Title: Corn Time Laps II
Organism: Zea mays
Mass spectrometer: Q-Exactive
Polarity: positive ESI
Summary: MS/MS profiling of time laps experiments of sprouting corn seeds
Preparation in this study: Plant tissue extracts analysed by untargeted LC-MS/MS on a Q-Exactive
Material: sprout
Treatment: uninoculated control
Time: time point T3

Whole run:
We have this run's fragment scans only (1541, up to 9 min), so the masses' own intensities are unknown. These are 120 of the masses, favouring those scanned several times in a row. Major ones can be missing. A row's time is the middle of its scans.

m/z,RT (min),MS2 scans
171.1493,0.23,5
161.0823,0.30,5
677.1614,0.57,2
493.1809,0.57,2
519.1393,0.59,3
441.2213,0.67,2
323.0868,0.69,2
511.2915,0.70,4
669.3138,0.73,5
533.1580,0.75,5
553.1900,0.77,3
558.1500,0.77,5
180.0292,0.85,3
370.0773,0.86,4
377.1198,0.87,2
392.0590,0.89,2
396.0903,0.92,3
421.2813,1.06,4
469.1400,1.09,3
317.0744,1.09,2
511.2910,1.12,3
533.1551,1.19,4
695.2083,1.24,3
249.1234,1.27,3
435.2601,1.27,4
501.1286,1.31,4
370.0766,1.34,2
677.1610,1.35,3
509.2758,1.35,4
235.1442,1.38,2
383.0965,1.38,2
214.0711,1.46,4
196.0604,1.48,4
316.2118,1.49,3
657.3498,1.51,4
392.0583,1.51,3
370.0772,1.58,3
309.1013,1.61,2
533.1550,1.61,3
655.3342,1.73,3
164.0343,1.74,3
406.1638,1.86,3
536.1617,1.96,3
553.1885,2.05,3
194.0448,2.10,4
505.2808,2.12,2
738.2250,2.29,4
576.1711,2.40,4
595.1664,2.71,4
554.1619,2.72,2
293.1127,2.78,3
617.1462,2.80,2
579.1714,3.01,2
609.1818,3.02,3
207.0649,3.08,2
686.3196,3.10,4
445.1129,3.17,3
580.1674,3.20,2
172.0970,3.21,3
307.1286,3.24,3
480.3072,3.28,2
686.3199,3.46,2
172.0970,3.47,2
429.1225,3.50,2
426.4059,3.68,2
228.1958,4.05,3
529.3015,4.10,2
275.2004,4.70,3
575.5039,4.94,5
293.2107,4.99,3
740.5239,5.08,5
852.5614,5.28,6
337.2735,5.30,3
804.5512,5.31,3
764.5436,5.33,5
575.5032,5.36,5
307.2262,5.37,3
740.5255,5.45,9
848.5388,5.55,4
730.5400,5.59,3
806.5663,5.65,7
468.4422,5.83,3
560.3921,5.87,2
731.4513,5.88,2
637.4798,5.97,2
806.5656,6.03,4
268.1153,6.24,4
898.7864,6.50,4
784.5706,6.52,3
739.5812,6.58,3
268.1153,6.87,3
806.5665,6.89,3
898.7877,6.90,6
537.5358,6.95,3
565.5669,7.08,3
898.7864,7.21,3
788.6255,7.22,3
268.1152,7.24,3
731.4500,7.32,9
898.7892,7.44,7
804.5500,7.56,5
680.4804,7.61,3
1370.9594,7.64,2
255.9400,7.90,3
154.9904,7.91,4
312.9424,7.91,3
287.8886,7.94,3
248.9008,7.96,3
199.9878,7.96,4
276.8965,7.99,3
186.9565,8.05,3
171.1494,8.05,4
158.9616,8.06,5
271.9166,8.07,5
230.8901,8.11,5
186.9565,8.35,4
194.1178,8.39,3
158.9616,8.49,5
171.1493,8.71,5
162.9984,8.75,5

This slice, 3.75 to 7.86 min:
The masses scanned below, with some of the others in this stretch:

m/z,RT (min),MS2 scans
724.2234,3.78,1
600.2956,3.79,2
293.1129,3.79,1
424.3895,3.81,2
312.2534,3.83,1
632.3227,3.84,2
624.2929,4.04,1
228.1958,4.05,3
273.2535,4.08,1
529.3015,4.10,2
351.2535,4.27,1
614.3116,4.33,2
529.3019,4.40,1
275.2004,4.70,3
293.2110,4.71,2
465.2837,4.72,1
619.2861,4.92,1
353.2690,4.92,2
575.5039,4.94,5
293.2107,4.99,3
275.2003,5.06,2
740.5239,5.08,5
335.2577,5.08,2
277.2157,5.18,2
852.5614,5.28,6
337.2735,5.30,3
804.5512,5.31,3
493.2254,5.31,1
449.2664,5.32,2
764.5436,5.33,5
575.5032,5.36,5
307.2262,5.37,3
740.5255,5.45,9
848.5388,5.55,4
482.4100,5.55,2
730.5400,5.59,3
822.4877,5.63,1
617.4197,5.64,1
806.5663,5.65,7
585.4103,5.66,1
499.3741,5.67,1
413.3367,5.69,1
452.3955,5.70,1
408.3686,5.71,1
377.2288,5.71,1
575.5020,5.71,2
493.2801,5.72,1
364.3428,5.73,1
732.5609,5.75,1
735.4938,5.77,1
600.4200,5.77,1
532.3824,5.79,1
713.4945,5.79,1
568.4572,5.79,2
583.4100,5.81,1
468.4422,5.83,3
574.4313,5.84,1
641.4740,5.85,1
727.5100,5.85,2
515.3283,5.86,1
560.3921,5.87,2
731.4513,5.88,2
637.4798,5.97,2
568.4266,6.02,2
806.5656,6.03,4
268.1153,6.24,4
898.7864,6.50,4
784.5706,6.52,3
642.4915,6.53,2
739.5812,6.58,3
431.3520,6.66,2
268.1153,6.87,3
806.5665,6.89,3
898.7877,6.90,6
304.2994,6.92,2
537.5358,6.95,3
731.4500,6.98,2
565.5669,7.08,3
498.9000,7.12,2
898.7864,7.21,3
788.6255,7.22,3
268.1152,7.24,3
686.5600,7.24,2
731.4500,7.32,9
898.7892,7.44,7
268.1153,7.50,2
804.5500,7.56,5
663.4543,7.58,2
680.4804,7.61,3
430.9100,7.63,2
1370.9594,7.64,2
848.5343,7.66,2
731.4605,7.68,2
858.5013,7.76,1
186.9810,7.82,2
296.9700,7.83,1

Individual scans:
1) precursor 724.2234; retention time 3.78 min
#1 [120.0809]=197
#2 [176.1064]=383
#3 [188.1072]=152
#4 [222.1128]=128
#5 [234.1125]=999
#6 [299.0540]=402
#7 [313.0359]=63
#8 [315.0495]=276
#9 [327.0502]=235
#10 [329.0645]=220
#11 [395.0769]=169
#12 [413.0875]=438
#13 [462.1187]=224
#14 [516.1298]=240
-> Fragments with one fitting formula: 120.0809 C8H10N+. Often a marker: 120.0809 (phenylalanine immonium); isomers are possible. Tentative formulas, best first: C36H38NO15+, score 0.49.

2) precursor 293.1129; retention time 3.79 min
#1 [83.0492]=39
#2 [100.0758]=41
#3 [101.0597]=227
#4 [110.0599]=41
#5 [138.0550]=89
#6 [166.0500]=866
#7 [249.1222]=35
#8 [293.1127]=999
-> Tentative formulas, best first: C14H17N2O5+, score 0.89. If right, neutral C14H16N2O5, [M+H]+. Assuming C14H17N2O5+: fragments: 249.1222 C13H17N2O3+, 166.0500 C8H8NO3+, 138.0550 C7H8NO2+, 110.0599 C6H8NO+, 101.0597 C5H9O2+, 100.0758 C5H10NO+, 83.0492 C5H7O+.

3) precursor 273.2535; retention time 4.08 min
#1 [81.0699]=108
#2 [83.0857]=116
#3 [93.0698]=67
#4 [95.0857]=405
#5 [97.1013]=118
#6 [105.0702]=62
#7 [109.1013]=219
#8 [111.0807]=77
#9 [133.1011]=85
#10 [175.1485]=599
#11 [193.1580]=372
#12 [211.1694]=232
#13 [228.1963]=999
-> Losses from the precursor: C2H7N to 228.1963. Tentative formulas, best first: C15H33N2O2+, score 0.51. If right, neutral C15H32N2O2, [M+H]+. Assuming C15H33N2O2+: fragments: 228.1963 C13H26NO2+, 133.1011 C10H13+, 111.0807 C7H11O+, 109.1013 C8H13+, 105.0702 C8H9+, 97.1013 C7H13+, 95.0857 C7H11+, 93.0698 C7H9+, 83.0857 C6H11+, 81.0699 C6H9+.

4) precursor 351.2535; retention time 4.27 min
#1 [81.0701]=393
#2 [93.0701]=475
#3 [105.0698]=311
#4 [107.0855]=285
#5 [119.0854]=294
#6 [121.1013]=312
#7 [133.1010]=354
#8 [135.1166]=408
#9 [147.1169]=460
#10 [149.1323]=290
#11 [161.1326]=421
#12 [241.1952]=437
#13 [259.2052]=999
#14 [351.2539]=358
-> C21H35O4+; most likely C21H34O4 as [M+H]+. No structure assigned.
Peak formulas, by exact mass:
- 81.0701 C6H9+
- 93.0701 C7H9+
- 105.0698 C8H9+
- 107.0855 C8H11+
- 119.0854 C9H11+
- 121.1013 C9H13+
- 133.1010 C10H13+
- 135.1166 C10H15+
- 147.1169 C11H15+
- 149.1323 C11H17+
- 161.1326 C12H17+
- 241.1952 C18H25+
- 259.2052 C18H27O+ (loss of C3H8O3)
- 351.2539 C21H35O4+ (precursor)

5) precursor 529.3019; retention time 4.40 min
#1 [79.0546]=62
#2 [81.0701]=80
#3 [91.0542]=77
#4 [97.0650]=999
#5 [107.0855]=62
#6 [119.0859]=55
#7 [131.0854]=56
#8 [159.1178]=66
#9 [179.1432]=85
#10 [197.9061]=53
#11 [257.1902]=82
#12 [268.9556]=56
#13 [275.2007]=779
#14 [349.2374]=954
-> Best ion formula, uncertain: C27H45O10+.
Peak formulas, by exact mass:
- 79.0546 C6H7+
- 81.0701 C6H9+
- 91.0542 C7H7+
- 97.0650 C6H9O+
- 107.0855 C8H11+
- 119.0859 C9H11+
- 131.0854 C10H11+
- 159.1178 C12H15+
- 179.1432 C12H19O+
- 257.1902 C18H25O+
- 275.2007 C18H27O2+
- 349.2374 C21H33O4+

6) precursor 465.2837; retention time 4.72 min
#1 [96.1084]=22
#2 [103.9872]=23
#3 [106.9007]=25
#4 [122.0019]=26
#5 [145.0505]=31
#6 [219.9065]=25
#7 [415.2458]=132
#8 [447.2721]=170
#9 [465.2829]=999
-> Best ion formula, uncertain: C24H42NaO7+. This ion alone may not settle the call.
Peak formulas, by exact mass:
- 103.9872 C4HNaO2+•
- 145.0505 C6H9O4+
- 447.2721 C24H40NaO6+ (loss of H2O)
- 465.2829 C24H42NaO7+ (precursor)

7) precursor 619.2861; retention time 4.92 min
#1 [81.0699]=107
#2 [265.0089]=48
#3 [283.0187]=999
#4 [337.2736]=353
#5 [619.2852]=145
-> Probably LPI 18:2, C27H49O12P, as [M+Na]+. This scan alone may not settle the call.
Peak formulas, by exact mass:
- 81.0699 C6H9+
- 265.0089 C6H11NaO8P+
- 283.0187 C6H13NaO9P+
- 337.2736 C21H37O3+
- 619.2852 C27H49NaO12P+ (precursor)

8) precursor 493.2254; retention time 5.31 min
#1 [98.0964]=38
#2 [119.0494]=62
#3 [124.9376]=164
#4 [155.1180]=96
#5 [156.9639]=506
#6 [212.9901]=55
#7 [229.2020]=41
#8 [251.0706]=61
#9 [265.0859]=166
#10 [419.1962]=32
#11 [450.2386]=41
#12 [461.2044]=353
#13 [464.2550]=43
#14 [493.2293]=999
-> Fragments with one fitting formula: 155.1180 C8H15N2O+, 98.0964 C6H12N+.

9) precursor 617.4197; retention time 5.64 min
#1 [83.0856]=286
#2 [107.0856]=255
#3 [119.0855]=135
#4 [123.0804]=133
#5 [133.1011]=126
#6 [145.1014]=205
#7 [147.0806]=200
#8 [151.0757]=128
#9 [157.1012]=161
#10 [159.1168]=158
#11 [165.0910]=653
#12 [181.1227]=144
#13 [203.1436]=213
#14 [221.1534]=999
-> C40H57O5+; most likely C40H56O5 as [M+H]+. No structure assigned. Likely class: Prenol lipids.
Peak formulas, by exact mass:
- 83.0856 C6H11+
- 107.0856 C8H11+
- 119.0855 C9H11+
- 123.0804 C8H11O+
- 133.1011 C10H13+
- 145.1014 C11H13+
- 147.0806 C10H11O+
- 151.0757 C9H11O2+
- 157.1012 C12H13+
- 159.1168 C12H15+
- 165.0910 C10H13O2+
- 181.1227 C11H17O2+
- 203.1436 C14H19O+
- 221.1534 C14H21O2+

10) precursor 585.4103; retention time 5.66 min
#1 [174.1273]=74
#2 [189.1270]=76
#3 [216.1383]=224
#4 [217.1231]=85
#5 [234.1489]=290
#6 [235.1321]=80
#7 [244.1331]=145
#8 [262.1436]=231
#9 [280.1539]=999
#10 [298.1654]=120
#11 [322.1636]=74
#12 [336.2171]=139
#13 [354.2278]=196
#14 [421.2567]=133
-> Fragments with one fitting formula: 174.1273 C12H16N+. Tentative formulas, best first: C31H57N2O8+, score 0.33.

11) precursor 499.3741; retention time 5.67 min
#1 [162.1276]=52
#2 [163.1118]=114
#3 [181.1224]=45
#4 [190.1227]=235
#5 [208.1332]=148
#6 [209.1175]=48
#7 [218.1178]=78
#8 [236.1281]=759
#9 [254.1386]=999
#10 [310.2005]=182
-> Best ion formula, uncertain: C27H51N2O6+.
Peak formulas, by exact mass:
- 162.1276 C11H16N+
- 163.1118 C11H15O+
- 181.1224 C11H17O2+
- 190.1227 C12H16NO+
- 208.1332 C12H18NO2+
- 209.1175 C12H17O3+
- 218.1178 C13H16NO2+
- 236.1281 C13H18NO3+
- 254.1386 C13H20NO4+
- 310.2005 C17H28NO4+

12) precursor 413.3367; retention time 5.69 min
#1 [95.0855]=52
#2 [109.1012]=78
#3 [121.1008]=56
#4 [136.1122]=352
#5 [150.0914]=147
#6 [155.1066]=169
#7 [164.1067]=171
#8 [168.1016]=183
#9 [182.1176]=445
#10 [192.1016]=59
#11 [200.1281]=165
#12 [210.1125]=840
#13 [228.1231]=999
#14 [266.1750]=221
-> Best ion formula, uncertain: C23H45N2O4+.
Peak formulas, by exact mass:
- 95.0855 C7H11+
- 109.1012 C8H13+
- 121.1008 C9H13+
- 136.1122 C9H14N+
- 150.0914 C9H12NO+
- 155.1066 C9H15O2+
- 164.1067 C10H14NO+
- 168.1016 C9H14NO2+
- 182.1176 C10H16NO2+
- 192.1016 C11H14NO2+
- 200.1281 C10H18NO3+
- 210.1125 C11H16NO3+
- 228.1231 C11H18NO4+

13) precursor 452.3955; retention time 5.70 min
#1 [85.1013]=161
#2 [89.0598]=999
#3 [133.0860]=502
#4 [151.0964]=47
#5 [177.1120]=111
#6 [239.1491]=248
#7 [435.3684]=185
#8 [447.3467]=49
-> [M+NH4]+ of C24H50O6; a weak lead is CCCCCCCCCCCCCCOCCOCCOCCOCCOCCO or something close to it. Likely class: Organooxygen compounds.
Peak formulas, by exact mass:
- 85.1013 C6H13+
- 151.0964 C6H15O4+
- 239.1491 C10H23O6+
- 435.3684 C24H51O6+ (loss of NH3)

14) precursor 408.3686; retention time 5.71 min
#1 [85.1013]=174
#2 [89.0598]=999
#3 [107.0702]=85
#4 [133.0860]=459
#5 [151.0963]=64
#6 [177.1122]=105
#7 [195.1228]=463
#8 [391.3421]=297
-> [M+NH4]+ of C22H46O5; a weak lead is 2-[2-[2-(2-tetradecoxyethoxy)ethoxy]ethoxy]ethanol, CCCCCCCCCCCCCCOCCOCCOCCOCCO or something close to it. Likely class: Organooxygen compounds.
Peak formulas, by exact mass:
- 85.1013 C6H13+
- 107.0702 C4H11O3+
- 151.0963 C6H15O4+
- 195.1228 C8H19O5+
- 391.3421 C22H47O5+ (loss of NH3)

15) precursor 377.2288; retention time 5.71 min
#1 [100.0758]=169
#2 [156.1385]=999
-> Fragments with one fitting formula: 156.1385 C9H18NO+, 100.0758 C5H10NO+. Tentative formulas, best first: C17H33N2O7+, score 0.49.

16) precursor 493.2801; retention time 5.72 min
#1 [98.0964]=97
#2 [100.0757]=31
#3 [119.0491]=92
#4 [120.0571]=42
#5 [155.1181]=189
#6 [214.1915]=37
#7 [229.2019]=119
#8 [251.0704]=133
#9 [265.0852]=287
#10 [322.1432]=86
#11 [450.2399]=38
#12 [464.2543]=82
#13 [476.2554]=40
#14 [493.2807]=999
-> [M+H]+ of C28H36N4O4; a weak lead is O=C1C2c3cc(ccc3OC2c2ccc(O)cc2)C2CC(O)=NCCCN1CCCCNCCCN2 or something close to it. Likely class: 2-arylbenzofuran flavonoids.
Structure candidates for C28H36N4O4 [M+H]+, most likely first:
- O=C1C2c3cc(ccc3OC2c2ccc(O)cc2)C2CC(O)=NCCCN1CCCCNCCCN2 (0.35)
- O=C1CC2NCCCNCCCCN(CCCN1)C(=O)C=Cc1ccc(O)c(c1)Oc1ccc2cc1 (0.12)
- O=C1CC2NCCCNCCCCN(CCCN1)C(=O)C1c3c(cccc32)OC1c1ccc(O)cc1 (0.11)
- O=C1CC2NCCCCNCCCN(CCCN1)C(=O)C1c3cc2ccc3OC1c1ccc(O)cc1 (0.06)
- other (0.36)
Peak formulas, by exact mass:
- 98.0964 C6H12N+
- 100.0757 C5H10NO+
- 119.0491 C8H7O+
- 120.0571 C8H8O+•
- 155.1181 C8H15N2O+
- 214.1915 C11H24N3O+
- 229.2019 C11H25N4O+
- 251.0704 C16H11O3+
- 265.0852 C17H13O3+
- 322.1432 C20H20NO3+
- 450.2399 C26H32N3O4+ (loss of C2H5N)
- 464.2543 C27H34N3O4+ (loss of CH3N)
- 476.2554 C28H34N3O4+ (loss of NH3)
- 493.2807 C28H37N4O4+ (precursor)

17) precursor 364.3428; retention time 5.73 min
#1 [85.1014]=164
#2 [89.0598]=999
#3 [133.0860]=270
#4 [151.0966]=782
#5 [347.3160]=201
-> [M+NH4]+ of C20H42O4; a weak lead is 2-[2-(2-tetradecoxyethoxy)ethoxy]ethanol, CCCCCCCCCCCCCCOCCOCCOCCO or something close to it. Likely class: Organooxygen compounds.
Peak formulas, by exact mass:
- 85.1014 C6H13+
- 151.0966 C6H15O4+
- 347.3160 C20H43O4+ (loss of NH3)

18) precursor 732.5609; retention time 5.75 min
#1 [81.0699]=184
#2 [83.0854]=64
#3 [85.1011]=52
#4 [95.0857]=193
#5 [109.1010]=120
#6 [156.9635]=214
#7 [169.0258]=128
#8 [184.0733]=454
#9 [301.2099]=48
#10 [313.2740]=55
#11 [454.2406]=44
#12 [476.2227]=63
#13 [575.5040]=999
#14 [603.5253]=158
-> Fragments with one fitting formula: 109.1010 C8H13+, 95.0857 C7H11+, 85.1011 C6H13+, 83.0854 C6H11+, 81.0699 C6H9+.

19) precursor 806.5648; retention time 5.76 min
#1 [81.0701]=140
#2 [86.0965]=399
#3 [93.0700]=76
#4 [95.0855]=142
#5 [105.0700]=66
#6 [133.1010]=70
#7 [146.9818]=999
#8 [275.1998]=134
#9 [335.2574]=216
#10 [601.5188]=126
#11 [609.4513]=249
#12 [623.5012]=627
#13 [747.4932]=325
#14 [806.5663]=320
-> C44H82NNaO8P+; most likely C44H82NO8P as [M+Na]+. No structure assigned. Likely class: Glycerophospholipids. This scan alone may not settle the call.
Peak formulas, by exact mass:
- 81.0701 C6H9+
- 86.0965 C5H12N+
- 93.0700 C7H9+
- 95.0855 C7H11+
- 105.0700 C8H9+
- 133.1010 C10H13+
- 146.9818 C2H5NaO4P+
- 747.4932 C41H73NaO8P+ (loss of C3H9N)
- 806.5663 C44H82NNaO8P+ (precursor)

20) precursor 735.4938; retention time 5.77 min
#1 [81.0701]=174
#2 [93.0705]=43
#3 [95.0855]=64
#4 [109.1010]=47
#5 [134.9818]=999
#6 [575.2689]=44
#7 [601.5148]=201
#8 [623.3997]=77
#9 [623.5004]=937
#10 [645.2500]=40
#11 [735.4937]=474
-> Best ion formula, uncertain: C40H73NaO8P+. This ion alone may not settle the call.
Peak formulas, by exact mass:
- 81.0701 C6H9+
- 93.0705 C7H9+
- 95.0855 C7H11+
- 109.1010 C8H13+
- 134.9818 CH5NaO4P+
- 601.5148 C37H70NaO4+
- 735.4937 C40H73NaO8P+ (precursor)

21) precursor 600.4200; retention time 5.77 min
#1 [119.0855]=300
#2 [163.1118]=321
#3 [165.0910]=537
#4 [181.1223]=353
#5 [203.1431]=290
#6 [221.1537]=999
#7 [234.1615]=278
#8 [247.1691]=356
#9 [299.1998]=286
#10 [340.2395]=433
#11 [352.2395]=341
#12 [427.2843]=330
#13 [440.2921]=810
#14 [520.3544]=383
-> Fragments with one fitting formula: 119.0855 C9H11+.

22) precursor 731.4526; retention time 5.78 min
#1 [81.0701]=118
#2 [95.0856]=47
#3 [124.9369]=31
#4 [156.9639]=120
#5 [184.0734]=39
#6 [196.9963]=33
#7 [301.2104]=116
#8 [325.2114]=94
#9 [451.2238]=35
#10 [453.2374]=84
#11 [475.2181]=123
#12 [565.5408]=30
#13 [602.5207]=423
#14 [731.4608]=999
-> Fragments with one fitting formula: 95.0856 C7H11+, 81.0701 C6H9+.

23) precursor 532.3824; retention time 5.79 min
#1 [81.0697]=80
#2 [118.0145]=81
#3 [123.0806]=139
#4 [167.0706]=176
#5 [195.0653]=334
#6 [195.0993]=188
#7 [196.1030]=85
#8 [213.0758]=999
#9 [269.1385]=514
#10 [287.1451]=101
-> Best ion formula, uncertain: C26H55NNaO8+. This ion alone may not settle the call.
Peak formulas, by exact mass:
- 81.0697 C6H9+
- 118.0145 C3H4NO4+
- 123.0806 C8H11O+
- 167.0706 C9H11O3+
- 195.0653 C10H11O4+
- 213.0758 C10H13O5+
- 269.1385 C14H21O5+
- 287.1451 C12H24NaO6+

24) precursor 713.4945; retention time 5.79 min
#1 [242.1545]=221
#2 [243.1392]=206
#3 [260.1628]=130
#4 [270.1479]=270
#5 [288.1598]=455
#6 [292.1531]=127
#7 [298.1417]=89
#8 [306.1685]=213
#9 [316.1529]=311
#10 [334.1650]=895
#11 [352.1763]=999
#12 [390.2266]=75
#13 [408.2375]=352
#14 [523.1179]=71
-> Tentative formulas, best first: C38H69N2O10+, score 0.08.

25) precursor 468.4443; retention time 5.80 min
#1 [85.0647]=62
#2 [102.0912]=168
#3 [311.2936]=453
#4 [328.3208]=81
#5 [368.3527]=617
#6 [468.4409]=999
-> [M+H]+ of C29H57NO3; probably CCCCCCCCCCCCCCCCCC(=O)OCCN1C(C)(C)CC(O)CC1(C)C or a near isomer.
Peak formulas, by exact mass:
- 85.0647 C5H9O+
- 102.0912 C5H12NO+
- 311.2936 C20H39O2+
- 328.3208 C20H42NO2+
- 368.3527 C23H46NO2+
- 468.4409 C29H58NO3+ (precursor)

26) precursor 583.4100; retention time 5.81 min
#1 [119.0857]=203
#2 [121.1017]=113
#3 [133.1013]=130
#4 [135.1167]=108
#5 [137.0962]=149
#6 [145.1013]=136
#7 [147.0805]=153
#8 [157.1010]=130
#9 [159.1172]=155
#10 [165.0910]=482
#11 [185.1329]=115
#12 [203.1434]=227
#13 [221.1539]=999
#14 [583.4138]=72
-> Fragments with one fitting formula: 159.1172 C12H15+, 157.1010 C12H13+, 145.1013 C11H13+, 137.0962 C9H13O+, 135.1167 C10H15+, 133.1013 C10H13+, 121.1017 C9H13+, 119.0857 C9H11+. Tentative formulas, best first: C35H55N2O5+, score 0.36.

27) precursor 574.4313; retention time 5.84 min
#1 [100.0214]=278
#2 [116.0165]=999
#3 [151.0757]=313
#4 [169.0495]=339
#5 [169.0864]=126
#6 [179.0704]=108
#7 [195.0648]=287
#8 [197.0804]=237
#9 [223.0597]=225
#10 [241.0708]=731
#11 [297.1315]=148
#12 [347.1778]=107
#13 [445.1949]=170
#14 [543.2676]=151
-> C31H60NO8+; most likely C31H56O8 as [M+NH4]+. No structure assigned.
Peak formulas, by exact mass:
- 151.0757 C9H11O2+
- 169.0495 C8H9O4+
- 169.0864 C9H13O3+
- 179.0704 C10H11O3+
- 195.0648 C10H11O4+
- 197.0804 C10H13O4+
- 223.0597 C11H11O5+
- 241.0708 C11H13O6+

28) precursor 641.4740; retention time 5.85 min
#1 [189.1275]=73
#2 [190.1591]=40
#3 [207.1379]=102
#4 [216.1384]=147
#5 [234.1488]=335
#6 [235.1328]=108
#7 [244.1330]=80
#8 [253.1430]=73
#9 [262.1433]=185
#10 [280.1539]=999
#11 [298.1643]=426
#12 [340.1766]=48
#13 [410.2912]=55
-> Best ion formula, uncertain: C35H65N2O8+.
Peak formulas, by exact mass:
- 189.1275 C13H17O+
- 190.1591 C13H20N+
- 207.1379 C13H19O2+
- 216.1384 C14H18NO+
- 234.1488 C14H20NO2+
- 235.1328 C14H19O3+
- 244.1330 C15H18NO2+
- 253.1430 C14H21O4+
- 262.1433 C15H20NO3+
- 280.1539 C15H22NO4+
- 298.1643 C15H24NO5+
- 340.1766 C17H26NO6+
- 410.2912 C23H40NO5+

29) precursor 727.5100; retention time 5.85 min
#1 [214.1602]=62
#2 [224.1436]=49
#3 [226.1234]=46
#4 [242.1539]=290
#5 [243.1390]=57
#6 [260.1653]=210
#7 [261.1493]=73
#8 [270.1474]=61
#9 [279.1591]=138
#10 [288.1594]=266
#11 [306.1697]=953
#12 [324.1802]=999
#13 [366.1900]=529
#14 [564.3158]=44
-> Best ion formula, uncertain: C40H73NO8P+. What was isolated is the M+1 isotope of that ion.

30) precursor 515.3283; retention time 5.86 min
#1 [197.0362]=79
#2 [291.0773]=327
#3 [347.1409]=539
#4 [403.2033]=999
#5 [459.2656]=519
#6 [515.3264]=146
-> C31H48O4P+; most likely C31H47O4P as [M+H]+. No structure assigned.
Peak formulas, by exact mass:
- 197.0362 C9H10O3P+
- 291.0773 C15H16O4P+
- 347.1409 C19H24O4P+
- 403.2033 C23H32O4P+
- 459.2656 C27H40O4P+ (loss of C4H8)
- 515.3264 C31H48O4P+ (precursor)

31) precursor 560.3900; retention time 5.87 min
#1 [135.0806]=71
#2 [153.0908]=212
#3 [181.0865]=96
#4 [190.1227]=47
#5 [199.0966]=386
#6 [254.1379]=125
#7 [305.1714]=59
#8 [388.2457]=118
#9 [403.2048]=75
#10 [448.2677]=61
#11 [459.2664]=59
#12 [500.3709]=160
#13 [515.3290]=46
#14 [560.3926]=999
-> Losses from the precursor: C2H4O2 to 500.3709. Fragments with one fitting formula: 135.0806 C9H11O+. Tentative formulas, best first: C28H54N3O8+, score 0.22.

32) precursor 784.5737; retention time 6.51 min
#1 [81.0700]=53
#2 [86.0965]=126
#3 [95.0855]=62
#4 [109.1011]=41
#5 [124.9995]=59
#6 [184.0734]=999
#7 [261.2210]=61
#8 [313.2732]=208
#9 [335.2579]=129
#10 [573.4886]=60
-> Best ion formula, uncertain: C42H82NNaO8P+. What was isolated is the M+2 isotope of that ion.

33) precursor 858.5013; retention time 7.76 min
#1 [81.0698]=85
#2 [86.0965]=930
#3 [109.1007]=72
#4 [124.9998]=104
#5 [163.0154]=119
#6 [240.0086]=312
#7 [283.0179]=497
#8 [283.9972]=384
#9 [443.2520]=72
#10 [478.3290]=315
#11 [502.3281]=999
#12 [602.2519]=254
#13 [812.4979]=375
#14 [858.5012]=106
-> Losses from the precursor: CH2O2 to 812.4979. Fragments with one fitting formula: 109.1007 C8H13+, 86.0965 C5H12N+, 81.0698 C6H9+. Often a marker: 86.0965 (leucine or isoleucine immonium); isomers are possible.

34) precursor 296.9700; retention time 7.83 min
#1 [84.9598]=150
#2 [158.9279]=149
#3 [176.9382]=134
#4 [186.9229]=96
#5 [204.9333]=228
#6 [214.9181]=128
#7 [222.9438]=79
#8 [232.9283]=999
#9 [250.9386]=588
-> Likely inorganic or metal-containing ion.

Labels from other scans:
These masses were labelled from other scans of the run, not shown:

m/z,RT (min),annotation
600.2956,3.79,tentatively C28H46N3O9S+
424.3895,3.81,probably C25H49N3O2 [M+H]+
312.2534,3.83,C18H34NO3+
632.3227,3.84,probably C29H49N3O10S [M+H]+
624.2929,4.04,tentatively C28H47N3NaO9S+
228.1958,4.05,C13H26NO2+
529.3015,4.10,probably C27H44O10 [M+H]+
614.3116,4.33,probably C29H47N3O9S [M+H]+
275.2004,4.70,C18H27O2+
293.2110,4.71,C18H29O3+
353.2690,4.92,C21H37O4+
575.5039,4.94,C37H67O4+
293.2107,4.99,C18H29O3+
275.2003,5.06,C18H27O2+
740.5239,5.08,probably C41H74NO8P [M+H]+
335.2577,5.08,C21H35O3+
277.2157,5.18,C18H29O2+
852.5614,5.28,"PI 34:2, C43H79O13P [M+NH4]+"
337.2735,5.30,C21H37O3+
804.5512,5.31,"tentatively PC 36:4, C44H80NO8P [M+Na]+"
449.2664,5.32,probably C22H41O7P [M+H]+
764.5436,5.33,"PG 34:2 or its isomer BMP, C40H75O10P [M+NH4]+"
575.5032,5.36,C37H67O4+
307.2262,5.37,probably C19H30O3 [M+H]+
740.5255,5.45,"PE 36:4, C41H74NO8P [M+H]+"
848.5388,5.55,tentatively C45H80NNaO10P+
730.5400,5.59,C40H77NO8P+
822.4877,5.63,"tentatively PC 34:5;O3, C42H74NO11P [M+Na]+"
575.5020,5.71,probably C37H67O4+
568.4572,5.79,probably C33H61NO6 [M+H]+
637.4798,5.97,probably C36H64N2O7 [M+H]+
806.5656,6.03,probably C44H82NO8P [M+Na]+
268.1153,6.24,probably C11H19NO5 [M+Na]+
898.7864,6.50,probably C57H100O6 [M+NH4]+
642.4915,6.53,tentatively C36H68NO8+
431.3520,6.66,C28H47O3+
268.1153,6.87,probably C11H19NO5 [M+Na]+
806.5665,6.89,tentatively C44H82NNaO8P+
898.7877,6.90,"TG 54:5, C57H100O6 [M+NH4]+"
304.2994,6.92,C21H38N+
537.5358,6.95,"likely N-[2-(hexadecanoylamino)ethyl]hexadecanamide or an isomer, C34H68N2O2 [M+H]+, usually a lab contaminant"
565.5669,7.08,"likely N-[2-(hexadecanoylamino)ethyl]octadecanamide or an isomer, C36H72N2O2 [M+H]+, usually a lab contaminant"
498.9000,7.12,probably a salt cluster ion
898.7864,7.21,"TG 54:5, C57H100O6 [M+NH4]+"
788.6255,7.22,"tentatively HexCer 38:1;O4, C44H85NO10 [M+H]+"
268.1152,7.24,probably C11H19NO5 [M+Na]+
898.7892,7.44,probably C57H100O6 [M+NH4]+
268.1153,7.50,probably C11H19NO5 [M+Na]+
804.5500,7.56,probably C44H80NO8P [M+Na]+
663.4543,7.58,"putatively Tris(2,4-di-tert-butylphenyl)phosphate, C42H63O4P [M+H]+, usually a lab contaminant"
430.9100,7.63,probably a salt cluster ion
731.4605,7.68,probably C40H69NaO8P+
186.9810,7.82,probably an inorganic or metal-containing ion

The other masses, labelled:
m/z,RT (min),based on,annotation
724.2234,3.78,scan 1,unknown
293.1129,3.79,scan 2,unknown
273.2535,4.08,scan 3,unknown
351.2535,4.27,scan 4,probably C21H34O4 [M+H]+
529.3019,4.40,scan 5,tentatively C27H45O10+
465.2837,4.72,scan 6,tentatively C24H42NaO7+
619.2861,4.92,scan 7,"likely LPI 18:2, C27H49O12P [M+Na]+"
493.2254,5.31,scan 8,unknown
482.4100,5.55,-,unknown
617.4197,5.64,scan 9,probably C40H56O5 [M+H]+
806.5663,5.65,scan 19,probably C44H82NO8P [M+Na]+
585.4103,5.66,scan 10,unknown
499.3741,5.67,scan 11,tentatively C27H51N2O6+
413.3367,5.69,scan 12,tentatively C23H45N2O4+
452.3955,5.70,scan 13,"tentatively CCCCCCCCCCCCCCOCCOCCOCCOCCOCCO or an isomer, C24H50O6 [M+NH4]+, usually a lab contaminant"
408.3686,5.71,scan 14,"tentatively 2-[2-[2-(2-tetradecoxyethoxy)ethoxy]ethoxy]ethanol or an isomer, C22H46O5 [M+NH4]+, usually a lab contaminant"
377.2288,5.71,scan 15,unknown
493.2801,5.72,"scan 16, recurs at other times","tentatively O=C1C2c3cc(ccc3OC2c2ccc(O)cc2)C2CC(O)=NCCCN1CCCCNCCCN2 or an isomer, C28H36N4O4 [M+H]+ (perhaps background, or a peak's tail)"
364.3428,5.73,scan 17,"tentatively 2-[2-(2-tetradecoxyethoxy)ethoxy]ethanol or an isomer, C20H42O4 [M+NH4]+, usually a lab contaminant"
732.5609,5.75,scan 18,unknown
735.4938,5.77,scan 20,tentatively C40H73NaO8P+
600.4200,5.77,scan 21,unknown
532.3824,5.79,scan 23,tentatively C26H55NNaO8+
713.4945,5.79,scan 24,unknown
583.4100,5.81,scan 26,unknown
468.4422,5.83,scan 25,"likely CCCCCCCCCCCCCCCCCC(=O)OCCN1C(C)(C)CC(O)CC1(C)C or an isomer, C29H57NO3 [M+H]+, usually a lab contaminant"
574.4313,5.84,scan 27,probably C31H56O8 [M+NH4]+
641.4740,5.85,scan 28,tentatively C35H65N2O8+
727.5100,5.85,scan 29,perhaps an isotope peak of C40H73NO8P+
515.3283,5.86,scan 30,probably C31H47O4P [M+H]+
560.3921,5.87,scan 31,unknown
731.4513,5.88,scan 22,unknown
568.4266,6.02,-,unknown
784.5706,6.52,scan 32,perhaps an isotope peak of C42H82NNaO8P+
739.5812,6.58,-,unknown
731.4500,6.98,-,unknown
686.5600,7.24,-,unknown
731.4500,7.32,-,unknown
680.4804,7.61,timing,"probably [M+NH4]+ of the molecule that gives 663.4543 (putatively Tris(2,4-di-tert-butylphenyl)phosphate), usually a lab contaminant"
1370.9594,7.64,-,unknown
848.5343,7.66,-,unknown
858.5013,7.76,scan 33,unknown
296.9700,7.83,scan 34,probably an inorganic or metal-containing ion

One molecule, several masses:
- At 7.58 min, 2 masses probably come from one molecule, putatively Tris(2,4-di-tert-butylphenyl)phosphate (C42H63O4P), usually a lab contaminant: 663.4543 [M+H]+ and 680.4804 [M+NH4]+.